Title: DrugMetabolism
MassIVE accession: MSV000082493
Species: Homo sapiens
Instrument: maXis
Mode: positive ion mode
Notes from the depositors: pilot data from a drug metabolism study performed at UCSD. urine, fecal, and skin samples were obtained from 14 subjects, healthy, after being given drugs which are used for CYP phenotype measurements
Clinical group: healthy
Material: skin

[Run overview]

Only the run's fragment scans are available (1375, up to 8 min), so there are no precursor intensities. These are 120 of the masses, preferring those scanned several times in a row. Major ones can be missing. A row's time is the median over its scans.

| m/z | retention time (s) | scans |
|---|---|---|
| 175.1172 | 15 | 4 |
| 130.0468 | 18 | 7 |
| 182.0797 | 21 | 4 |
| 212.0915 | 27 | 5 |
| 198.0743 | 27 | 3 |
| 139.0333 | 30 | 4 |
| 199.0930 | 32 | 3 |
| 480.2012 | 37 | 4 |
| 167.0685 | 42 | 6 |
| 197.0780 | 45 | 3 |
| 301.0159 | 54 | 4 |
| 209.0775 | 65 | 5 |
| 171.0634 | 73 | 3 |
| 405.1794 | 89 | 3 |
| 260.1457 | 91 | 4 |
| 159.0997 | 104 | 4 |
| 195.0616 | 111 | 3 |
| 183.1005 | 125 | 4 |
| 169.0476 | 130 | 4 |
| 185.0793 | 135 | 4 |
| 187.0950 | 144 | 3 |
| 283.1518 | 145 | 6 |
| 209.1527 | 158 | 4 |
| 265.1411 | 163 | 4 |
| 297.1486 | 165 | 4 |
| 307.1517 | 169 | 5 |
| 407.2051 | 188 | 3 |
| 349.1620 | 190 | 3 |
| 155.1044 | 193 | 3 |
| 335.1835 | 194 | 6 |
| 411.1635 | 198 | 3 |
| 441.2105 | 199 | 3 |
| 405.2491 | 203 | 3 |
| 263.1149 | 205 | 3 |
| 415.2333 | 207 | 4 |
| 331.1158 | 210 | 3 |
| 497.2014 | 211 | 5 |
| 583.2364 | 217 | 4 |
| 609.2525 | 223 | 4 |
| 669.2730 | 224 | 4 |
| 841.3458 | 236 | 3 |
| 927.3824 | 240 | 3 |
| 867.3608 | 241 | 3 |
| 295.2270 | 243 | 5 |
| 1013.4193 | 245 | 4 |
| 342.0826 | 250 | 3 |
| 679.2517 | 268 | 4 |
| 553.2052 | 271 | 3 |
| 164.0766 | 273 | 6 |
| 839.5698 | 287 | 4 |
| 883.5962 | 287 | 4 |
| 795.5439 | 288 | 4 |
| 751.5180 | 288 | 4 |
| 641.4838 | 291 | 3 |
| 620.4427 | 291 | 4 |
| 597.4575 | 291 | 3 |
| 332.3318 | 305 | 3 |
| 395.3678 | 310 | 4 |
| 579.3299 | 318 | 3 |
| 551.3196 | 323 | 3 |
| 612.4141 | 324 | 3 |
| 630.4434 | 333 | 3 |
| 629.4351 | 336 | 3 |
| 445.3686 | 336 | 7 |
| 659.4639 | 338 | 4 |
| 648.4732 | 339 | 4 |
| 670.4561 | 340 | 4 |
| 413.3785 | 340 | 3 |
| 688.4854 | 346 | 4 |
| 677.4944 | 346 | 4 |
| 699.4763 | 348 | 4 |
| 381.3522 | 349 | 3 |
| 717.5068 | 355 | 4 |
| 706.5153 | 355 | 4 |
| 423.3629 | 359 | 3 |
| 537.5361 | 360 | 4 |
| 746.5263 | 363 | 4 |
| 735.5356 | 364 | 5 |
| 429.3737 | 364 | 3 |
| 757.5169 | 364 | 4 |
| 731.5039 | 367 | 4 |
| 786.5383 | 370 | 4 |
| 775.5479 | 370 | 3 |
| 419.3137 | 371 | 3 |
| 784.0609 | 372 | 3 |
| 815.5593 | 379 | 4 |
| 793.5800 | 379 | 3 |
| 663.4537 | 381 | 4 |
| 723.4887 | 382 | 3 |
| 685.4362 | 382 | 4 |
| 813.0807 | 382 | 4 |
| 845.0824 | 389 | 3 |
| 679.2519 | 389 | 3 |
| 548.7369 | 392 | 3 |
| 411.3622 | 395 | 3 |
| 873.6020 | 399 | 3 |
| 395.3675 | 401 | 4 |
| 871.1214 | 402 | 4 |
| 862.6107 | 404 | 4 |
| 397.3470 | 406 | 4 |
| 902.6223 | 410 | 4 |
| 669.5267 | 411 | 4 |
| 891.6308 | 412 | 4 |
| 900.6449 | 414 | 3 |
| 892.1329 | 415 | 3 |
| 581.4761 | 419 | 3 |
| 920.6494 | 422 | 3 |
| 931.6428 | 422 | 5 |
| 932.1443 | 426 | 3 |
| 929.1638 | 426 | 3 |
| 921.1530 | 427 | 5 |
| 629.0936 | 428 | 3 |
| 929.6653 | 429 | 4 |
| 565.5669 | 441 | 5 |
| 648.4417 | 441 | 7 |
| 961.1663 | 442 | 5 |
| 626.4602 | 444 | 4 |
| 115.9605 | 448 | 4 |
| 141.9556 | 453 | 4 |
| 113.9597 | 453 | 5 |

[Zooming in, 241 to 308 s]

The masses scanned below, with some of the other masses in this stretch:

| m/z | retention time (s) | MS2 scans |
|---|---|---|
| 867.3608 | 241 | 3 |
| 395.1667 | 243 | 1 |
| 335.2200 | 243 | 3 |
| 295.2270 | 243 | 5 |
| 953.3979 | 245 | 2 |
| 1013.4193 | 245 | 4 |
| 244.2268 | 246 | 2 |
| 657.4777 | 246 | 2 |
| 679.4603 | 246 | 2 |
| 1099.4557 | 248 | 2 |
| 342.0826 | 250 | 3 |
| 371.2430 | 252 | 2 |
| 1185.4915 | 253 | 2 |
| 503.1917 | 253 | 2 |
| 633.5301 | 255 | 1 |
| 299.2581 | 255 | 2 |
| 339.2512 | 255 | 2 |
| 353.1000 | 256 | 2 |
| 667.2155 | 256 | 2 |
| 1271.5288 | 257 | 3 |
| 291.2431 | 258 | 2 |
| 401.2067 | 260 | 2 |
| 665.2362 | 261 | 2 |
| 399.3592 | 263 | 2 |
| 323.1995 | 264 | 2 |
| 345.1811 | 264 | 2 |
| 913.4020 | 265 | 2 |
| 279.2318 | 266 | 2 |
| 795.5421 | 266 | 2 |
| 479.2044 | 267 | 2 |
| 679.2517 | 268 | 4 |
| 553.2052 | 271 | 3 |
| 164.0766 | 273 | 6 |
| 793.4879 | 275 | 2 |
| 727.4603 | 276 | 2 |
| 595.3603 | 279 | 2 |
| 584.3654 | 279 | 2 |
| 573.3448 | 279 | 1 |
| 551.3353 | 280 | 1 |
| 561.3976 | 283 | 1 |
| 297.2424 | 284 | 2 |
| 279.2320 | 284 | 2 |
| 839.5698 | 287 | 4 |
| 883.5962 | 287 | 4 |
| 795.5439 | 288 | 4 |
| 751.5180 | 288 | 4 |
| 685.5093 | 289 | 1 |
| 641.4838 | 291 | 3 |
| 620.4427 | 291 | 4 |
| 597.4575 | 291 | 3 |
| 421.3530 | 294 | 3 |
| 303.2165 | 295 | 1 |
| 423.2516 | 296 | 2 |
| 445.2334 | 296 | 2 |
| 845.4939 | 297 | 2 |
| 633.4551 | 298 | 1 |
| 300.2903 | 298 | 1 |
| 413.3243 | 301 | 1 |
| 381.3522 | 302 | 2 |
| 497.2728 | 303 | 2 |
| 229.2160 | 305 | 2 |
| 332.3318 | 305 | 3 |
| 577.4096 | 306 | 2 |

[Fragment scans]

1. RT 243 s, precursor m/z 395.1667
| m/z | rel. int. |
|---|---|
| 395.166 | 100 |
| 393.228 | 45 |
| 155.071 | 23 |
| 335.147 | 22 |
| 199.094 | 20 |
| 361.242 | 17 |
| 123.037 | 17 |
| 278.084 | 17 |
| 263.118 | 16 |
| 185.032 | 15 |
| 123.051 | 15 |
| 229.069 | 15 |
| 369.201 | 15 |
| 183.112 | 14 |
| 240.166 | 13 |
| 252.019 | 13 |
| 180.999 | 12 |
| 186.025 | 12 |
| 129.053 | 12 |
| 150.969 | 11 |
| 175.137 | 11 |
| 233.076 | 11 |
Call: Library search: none. Formula: undetermined. Losses from the precursor: C2H4O2 to 335.147.

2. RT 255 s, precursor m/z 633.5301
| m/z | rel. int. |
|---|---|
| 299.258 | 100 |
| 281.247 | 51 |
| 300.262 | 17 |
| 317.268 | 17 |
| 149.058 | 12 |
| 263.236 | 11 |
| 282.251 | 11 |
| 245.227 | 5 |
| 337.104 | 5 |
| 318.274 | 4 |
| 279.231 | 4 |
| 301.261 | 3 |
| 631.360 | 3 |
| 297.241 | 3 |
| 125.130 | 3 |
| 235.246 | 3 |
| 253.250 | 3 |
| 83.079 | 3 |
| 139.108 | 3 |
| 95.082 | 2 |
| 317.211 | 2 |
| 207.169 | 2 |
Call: Composition C36H73O8+; not identified further.
Assigned peaks:
- 149.058 C9H9O2+
- 245.227 C18H29+
- 263.236 C18H31O+
- 281.247 C18H33O2+
- 299.258 C18H35O3+
- 317.268 C18H37O4+

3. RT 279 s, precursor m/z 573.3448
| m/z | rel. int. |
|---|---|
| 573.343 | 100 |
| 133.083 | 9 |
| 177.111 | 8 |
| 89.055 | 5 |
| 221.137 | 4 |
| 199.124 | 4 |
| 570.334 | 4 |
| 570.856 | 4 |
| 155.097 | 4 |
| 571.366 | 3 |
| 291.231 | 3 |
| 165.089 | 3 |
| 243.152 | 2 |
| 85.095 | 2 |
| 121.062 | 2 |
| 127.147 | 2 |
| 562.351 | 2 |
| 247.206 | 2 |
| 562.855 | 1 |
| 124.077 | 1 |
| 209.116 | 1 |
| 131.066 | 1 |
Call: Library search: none. Formula: undetermined. Small ions: 127.147 C9H19+, 124.077 C7H10NO+.

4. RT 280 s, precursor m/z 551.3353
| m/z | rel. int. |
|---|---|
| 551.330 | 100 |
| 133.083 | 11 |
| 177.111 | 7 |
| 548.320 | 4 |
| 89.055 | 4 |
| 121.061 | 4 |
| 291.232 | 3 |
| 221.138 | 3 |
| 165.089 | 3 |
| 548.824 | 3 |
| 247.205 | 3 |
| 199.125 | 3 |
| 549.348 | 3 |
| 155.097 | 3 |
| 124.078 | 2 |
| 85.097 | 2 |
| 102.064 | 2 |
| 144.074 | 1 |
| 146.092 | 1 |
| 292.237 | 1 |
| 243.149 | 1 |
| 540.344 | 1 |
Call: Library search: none. Formula: undetermined. Small ions: 102.064 C3H8N3O+.

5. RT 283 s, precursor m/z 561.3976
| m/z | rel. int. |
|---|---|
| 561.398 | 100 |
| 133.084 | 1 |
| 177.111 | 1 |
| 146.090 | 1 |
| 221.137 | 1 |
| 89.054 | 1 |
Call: Likely Octaethylene glycol monododecyl ether, CCCCCCCCCCCCOCCOCCOCCOCCOCCOCCOCCOCCO or a close isomer (C28H58O9, [M+Na]+).
Assigned peaks:
- 133.084 C6H13O3+
- 177.111 C8H17O4+
- 221.137 C10H21O5+
- 561.398 C28H58NaO9+ precursor

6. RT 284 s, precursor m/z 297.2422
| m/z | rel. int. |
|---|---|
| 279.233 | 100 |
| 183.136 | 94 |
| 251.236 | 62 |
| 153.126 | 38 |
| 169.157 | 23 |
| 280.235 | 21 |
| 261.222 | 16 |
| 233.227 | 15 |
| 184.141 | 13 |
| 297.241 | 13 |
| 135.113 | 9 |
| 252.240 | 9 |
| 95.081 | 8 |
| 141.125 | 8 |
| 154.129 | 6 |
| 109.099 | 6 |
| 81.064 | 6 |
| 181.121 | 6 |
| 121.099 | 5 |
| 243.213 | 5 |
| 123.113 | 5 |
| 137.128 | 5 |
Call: Likely formula C18H32O3 ([M+H]+, ion C18H33O3+).
Assigned peaks:
- 121.099 C9H13+ (loss of C9H20O3)
- 153.126 C10H17O+ (loss of C8H16O2)
- 169.157 C11H21O+ (loss of C7H12O2)
- 181.121 C11H17O2+ (loss of C7H16O)
- 183.136 C11H19O2+ (loss of C7H14O)
- 233.227 C17H29+ (loss of CH2O2 + H2O)
- 251.236 C17H31O+ (loss of CH2O2)
- 261.222 C18H29O+ (loss of 2 H2O)
- 279.233 C18H31O2+ (loss of H2O)
- 297.241 C18H33O3+ precursor

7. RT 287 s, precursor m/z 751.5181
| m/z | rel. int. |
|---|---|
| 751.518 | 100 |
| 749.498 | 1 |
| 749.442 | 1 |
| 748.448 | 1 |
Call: Composition C37H76NaO13+; not identified further. This ion alone may not settle the call.

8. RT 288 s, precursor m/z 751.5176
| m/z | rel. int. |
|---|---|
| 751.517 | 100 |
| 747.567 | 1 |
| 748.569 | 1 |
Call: Composition C37H76NaO13+; not identified further. This ion alone may not settle the call.

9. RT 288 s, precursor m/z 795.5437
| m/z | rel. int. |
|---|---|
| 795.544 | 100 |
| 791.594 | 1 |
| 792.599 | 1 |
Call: Best ion formula, uncertain: C39H80NaO14+. This ion alone may not settle the call.

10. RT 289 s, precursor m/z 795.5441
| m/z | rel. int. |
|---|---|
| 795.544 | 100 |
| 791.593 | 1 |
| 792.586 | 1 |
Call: Best ion formula, uncertain: C39H80NaO14+. This ion alone may not settle the call.

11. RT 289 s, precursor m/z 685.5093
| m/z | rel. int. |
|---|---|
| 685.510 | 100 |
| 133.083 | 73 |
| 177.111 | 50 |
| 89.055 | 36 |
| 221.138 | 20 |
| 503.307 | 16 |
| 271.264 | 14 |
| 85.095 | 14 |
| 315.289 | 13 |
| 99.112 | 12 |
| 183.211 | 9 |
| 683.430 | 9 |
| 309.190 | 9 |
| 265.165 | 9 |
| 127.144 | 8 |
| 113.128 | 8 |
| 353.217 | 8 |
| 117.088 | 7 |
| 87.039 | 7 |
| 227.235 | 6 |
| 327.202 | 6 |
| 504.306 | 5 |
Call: Composition C35H73O12+; not identified further.

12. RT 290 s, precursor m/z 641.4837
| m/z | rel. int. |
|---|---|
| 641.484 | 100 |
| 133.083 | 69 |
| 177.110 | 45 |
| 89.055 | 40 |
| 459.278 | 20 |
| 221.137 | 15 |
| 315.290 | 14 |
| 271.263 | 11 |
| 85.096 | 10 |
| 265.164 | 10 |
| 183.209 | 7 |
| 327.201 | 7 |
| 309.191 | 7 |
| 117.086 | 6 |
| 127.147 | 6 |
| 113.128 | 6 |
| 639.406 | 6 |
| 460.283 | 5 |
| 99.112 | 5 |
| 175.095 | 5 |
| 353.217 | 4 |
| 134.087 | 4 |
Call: Composition C33H69O11+; not identified further.
Assigned peaks:
- 127.147 C9H19+
- 175.095 C8H15O4+
- 177.110 C8H17O4+
- 183.209 C13H27+
- 221.137 C10H21O5+
- 265.164 C12H25O6+
- 271.263 C17H35O2+
- 309.191 C14H29O7+
- 315.290 C19H39O3+
- 327.201 C14H31O8+
- 353.217 C16H33O8+
- 459.278 C20H43O11+ (loss of C13H26)
- 641.484 C33H69O11+ precursor

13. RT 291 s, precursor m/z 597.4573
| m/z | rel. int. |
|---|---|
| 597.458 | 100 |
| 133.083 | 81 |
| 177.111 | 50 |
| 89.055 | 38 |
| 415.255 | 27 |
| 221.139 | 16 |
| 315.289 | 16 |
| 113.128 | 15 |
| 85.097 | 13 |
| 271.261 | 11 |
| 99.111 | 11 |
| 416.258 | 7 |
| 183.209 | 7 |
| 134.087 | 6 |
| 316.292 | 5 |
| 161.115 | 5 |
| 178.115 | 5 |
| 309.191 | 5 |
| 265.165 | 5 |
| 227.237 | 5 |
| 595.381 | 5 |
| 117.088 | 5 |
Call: Likely formula C31H64O10 ([M+H]+, ion C31H65O10+).

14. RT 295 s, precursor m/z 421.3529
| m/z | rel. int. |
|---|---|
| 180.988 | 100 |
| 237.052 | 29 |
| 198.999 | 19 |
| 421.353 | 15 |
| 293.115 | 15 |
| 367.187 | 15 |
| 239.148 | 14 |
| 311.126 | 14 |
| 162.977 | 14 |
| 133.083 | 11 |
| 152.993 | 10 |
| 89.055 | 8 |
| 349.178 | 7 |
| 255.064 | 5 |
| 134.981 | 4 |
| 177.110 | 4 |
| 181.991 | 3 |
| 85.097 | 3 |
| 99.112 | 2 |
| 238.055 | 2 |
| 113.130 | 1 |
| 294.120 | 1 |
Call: Composition C23H49O6+; not identified further. This scan alone may not settle the call. Much of the strong signal is not assigned to this ion.

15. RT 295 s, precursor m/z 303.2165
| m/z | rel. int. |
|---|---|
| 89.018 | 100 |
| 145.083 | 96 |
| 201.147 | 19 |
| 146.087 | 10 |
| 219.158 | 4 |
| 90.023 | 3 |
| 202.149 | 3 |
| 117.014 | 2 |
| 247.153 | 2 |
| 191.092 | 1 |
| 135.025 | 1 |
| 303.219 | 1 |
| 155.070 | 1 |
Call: Composition C16H31O5+; not identified further. This scan alone may not settle the call. Much of the strong signal is not assigned to this ion.

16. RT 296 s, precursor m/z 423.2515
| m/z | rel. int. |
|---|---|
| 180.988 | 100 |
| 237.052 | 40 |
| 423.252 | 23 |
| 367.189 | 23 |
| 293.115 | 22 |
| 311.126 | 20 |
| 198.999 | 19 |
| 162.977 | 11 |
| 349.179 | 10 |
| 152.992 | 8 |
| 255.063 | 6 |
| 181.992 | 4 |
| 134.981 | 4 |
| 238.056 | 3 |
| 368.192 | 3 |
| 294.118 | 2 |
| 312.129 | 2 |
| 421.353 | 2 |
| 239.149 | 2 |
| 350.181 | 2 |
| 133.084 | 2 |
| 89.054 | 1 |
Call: Likely dibutyl 2-dibutoxyphosphorylbutanedioate, CCCCOC(=O)CC(C(=O)OCCCC)P(=O)(OCCCC)OCCCC (C20H39O7P, [M+H]+).
Assigned peaks:
- 162.977 C4H4O5P+
- 180.988 C4H6O6P+
- 198.999 C4H8O7P+
- 237.052 C8H14O6P+ (loss of C12H26O)
- 255.063 C8H16O7P+ (loss of C12H24)
- 293.115 C12H22O6P+ (loss of C8H18O)
- 311.126 C12H24O7P+ (loss of C8H16)
- 349.179 C16H30O6P+ (loss of C4H10O)
- 367.189 C16H32O7P+ (loss of C4H8)
- 423.252 C20H40O7P+ precursor
Possible structures for C20H39O7P [M+H]+ (probability):
- dibutyl 2-dibutoxyphosphorylbutanedioate, CCCCOC(=O)CC(C(=O)OCCCC)P(=O)(OCCCC)OCCCC, p=0.76
- other, p=0.24

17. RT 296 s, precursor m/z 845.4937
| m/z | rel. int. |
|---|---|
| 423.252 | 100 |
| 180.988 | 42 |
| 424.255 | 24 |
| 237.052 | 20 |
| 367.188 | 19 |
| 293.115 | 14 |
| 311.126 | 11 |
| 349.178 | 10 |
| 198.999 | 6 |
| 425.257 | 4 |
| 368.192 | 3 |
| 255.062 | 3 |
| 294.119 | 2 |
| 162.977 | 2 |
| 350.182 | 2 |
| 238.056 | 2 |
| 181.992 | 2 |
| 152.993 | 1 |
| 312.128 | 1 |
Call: Elutes with scan 16, and together they fit one molecule, C20H39O7P, as [M+H]+ there and [2M+H]+ here. The ion is then C40H79O14P2+.
Assigned peaks:
- 180.988 C4H6O6P+
- 198.999 C4H8O7P+

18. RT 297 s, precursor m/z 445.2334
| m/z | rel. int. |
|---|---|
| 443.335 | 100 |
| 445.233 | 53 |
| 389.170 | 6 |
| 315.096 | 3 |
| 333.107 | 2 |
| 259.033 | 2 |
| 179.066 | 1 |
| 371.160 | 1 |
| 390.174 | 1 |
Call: Comes out with scan 16, and together they fit one molecule, C20H39O7P, as [M+H]+ there and [M+Na]+ here. That would make the ion C20H39NaO7P+.

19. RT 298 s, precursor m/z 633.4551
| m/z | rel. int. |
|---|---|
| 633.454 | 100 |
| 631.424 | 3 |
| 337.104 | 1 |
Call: Best ion formula, uncertain: C32H66NaO10+. This ion alone may not settle the call.

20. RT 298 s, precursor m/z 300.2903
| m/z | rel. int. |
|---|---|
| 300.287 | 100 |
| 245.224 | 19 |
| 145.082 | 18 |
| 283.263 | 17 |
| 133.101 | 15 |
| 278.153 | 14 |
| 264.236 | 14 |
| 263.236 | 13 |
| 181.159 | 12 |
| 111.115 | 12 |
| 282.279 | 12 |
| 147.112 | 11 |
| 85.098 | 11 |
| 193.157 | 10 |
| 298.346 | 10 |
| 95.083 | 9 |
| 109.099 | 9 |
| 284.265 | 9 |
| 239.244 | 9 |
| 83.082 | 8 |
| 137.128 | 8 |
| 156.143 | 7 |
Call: Composition C18H38NO2+; not identified further.

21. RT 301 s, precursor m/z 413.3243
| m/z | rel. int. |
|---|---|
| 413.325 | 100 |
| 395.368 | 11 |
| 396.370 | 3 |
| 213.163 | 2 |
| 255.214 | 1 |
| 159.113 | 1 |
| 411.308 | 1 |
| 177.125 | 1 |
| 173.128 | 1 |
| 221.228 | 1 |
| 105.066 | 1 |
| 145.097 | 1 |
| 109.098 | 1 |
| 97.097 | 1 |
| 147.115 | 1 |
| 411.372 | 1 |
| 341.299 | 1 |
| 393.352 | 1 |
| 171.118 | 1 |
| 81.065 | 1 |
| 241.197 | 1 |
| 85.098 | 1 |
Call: Best ion formula, uncertain: C22H46NaO5+. This ion alone may not settle the call.

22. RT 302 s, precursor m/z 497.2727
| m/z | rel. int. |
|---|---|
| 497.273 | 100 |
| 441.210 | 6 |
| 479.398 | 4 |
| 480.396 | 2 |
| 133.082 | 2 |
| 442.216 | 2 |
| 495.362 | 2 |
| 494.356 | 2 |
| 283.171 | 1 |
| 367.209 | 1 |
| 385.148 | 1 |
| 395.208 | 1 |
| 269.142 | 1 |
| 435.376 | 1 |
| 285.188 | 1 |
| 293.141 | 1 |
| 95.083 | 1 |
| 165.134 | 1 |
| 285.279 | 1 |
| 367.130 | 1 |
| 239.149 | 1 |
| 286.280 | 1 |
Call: Composition C24H42NaO9+; not identified further. This ion alone may not settle the call.

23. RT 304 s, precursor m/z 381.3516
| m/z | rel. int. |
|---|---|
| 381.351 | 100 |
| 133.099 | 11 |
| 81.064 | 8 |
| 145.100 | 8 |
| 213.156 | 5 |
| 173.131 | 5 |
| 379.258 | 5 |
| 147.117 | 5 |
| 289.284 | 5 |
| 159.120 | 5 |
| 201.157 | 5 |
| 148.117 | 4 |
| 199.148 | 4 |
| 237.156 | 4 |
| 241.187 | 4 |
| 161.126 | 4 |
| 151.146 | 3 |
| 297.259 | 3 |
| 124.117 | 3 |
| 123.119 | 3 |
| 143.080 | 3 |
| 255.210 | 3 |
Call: Best ion formula, uncertain: C28H45+. This scan alone may not settle the call.

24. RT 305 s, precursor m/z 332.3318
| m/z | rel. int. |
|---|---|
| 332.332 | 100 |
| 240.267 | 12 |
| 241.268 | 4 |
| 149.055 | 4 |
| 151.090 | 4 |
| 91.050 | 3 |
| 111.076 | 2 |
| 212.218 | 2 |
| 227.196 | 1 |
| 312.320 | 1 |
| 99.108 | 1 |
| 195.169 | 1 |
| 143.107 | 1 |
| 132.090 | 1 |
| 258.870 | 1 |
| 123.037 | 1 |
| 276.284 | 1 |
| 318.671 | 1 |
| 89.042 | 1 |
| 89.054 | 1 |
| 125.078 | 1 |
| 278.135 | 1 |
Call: Tentatively Benzyl-dimethyl-tetradecylammonium, CCCCCCCCCCCCCC[N+](C)(C)Cc1ccccc1 or a related isomer (C23H42N, [M]+).

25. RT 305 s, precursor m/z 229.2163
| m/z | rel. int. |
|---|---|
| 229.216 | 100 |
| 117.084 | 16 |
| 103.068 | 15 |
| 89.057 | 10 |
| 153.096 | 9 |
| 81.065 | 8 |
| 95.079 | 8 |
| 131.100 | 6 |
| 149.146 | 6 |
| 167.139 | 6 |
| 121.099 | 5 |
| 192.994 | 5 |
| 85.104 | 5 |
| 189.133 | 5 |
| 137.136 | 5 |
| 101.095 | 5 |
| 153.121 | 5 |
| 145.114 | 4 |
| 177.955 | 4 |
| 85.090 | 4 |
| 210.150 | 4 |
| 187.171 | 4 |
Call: Composition C14H29O2+; not identified further. This scan alone may not settle the call.

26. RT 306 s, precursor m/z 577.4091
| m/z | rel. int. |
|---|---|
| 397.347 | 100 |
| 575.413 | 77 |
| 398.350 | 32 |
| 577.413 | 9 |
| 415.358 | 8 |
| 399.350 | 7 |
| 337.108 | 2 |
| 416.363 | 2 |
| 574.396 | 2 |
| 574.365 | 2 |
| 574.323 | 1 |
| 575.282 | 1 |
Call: Best ion formula, uncertain: C34H57O7+. This scan alone may not settle the call.

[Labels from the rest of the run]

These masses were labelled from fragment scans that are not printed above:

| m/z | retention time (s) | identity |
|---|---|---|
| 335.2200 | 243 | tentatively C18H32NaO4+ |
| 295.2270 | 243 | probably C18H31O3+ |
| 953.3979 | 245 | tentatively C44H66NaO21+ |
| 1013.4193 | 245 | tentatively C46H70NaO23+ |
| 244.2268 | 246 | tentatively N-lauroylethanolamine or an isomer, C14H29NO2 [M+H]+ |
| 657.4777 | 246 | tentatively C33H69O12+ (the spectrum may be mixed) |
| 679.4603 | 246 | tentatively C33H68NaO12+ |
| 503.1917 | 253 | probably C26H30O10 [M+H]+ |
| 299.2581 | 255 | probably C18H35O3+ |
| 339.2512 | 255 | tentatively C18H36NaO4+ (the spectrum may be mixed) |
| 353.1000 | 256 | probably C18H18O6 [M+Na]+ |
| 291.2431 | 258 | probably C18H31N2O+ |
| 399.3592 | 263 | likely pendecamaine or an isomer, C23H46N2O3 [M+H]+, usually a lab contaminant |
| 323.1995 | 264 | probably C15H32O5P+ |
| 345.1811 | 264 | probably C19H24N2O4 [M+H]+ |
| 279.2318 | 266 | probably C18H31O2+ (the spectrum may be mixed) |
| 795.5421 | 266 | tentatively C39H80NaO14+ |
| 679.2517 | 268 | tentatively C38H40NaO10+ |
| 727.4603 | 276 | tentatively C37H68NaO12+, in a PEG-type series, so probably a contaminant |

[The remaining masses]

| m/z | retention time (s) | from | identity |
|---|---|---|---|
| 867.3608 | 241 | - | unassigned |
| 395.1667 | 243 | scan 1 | unassigned |
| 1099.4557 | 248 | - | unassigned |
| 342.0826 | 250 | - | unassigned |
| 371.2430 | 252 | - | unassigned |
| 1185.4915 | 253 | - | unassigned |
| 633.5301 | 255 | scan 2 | C36H73O8+ |
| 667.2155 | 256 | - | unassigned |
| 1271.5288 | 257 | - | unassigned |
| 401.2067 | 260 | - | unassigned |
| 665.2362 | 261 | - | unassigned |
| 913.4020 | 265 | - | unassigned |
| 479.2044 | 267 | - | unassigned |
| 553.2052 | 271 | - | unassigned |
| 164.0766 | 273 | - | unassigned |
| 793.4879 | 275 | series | probably an ethoxylated polymer, in a series with steps of C2H4O |
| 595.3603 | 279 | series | probably an ethoxylated polymer, in a series with steps of C2H4O |
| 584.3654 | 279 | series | probably an ethoxylated polymer, in a series with steps of C2H4O |
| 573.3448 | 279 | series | probably an ethoxylated polymer, in a series with steps of C2H4O |
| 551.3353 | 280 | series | probably an ethoxylated polymer, in a series with steps of C2H4O |
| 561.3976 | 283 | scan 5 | likely Octaethylene glycol monododecyl ether or an isomer, C28H58O9 [M+Na]+, usually a lab contaminant |
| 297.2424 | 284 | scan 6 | probably C18H32O3 [M+H]+ |
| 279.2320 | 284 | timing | probably [M+H-H2O]+ of the molecule that gives 297.2424 (C18H32O3) |
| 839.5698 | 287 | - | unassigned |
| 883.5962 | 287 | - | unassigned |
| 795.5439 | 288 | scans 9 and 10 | tentatively C39H80NaO14+ |
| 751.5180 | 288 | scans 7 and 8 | probably C37H76NaO13+ |
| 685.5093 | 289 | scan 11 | probably C35H73O12+ |
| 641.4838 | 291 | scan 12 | C33H69O11+ |
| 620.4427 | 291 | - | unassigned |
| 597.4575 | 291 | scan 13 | probably C31H64O10 [M+H]+ |
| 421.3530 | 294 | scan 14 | probably C23H49O6+ (the spectrum may be mixed) |
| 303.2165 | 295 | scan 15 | probably C16H31O5+ (the spectrum may be mixed) |
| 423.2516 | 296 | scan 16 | likely dibutyl 2-dibutoxyphosphorylbutanedioate, C20H39O7P [M+H]+, usually a lab contaminant |
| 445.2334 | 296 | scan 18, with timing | probably [M+Na]+ of the molecule that gives 423.2516 (likely dibutyl 2-dibutoxyphosphorylbutanedioate), usually a lab contaminant |
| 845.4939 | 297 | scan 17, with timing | probably [2M+H]+ of the molecule that gives 423.2516 (likely dibutyl 2-dibutoxyphosphorylbutanedioate), usually a lab contaminant |
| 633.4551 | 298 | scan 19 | tentatively C32H66NaO10+ |
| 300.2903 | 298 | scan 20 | probably C18H38NO2+ |
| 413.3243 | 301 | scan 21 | tentatively C22H46NaO5+ |
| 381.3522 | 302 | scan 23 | tentatively C28H45+ |
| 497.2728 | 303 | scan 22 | probably C24H42NaO9+ |
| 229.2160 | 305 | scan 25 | probably C14H29O2+ |
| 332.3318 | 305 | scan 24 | tentatively Benzyl-dimethyl-tetradecylammonium or an isomer, C23H42N [M]+, usually a lab contaminant |
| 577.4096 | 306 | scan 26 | tentatively C34H57O7+ |

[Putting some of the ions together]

- At 284 s, 2 masses probably come from one molecule, C18H32O3: 297.2424 [M+H]+ and 279.2320 [M+H-H2O]+.
- At 296 s, 3 masses probably come from one molecule, likely dibutyl 2-dibutoxyphosphorylbutanedioate (C20H39O7P), usually a lab contaminant: 423.2516 [M+H]+, 445.2334 [M+Na]+ and 845.4939 [2M+H]+.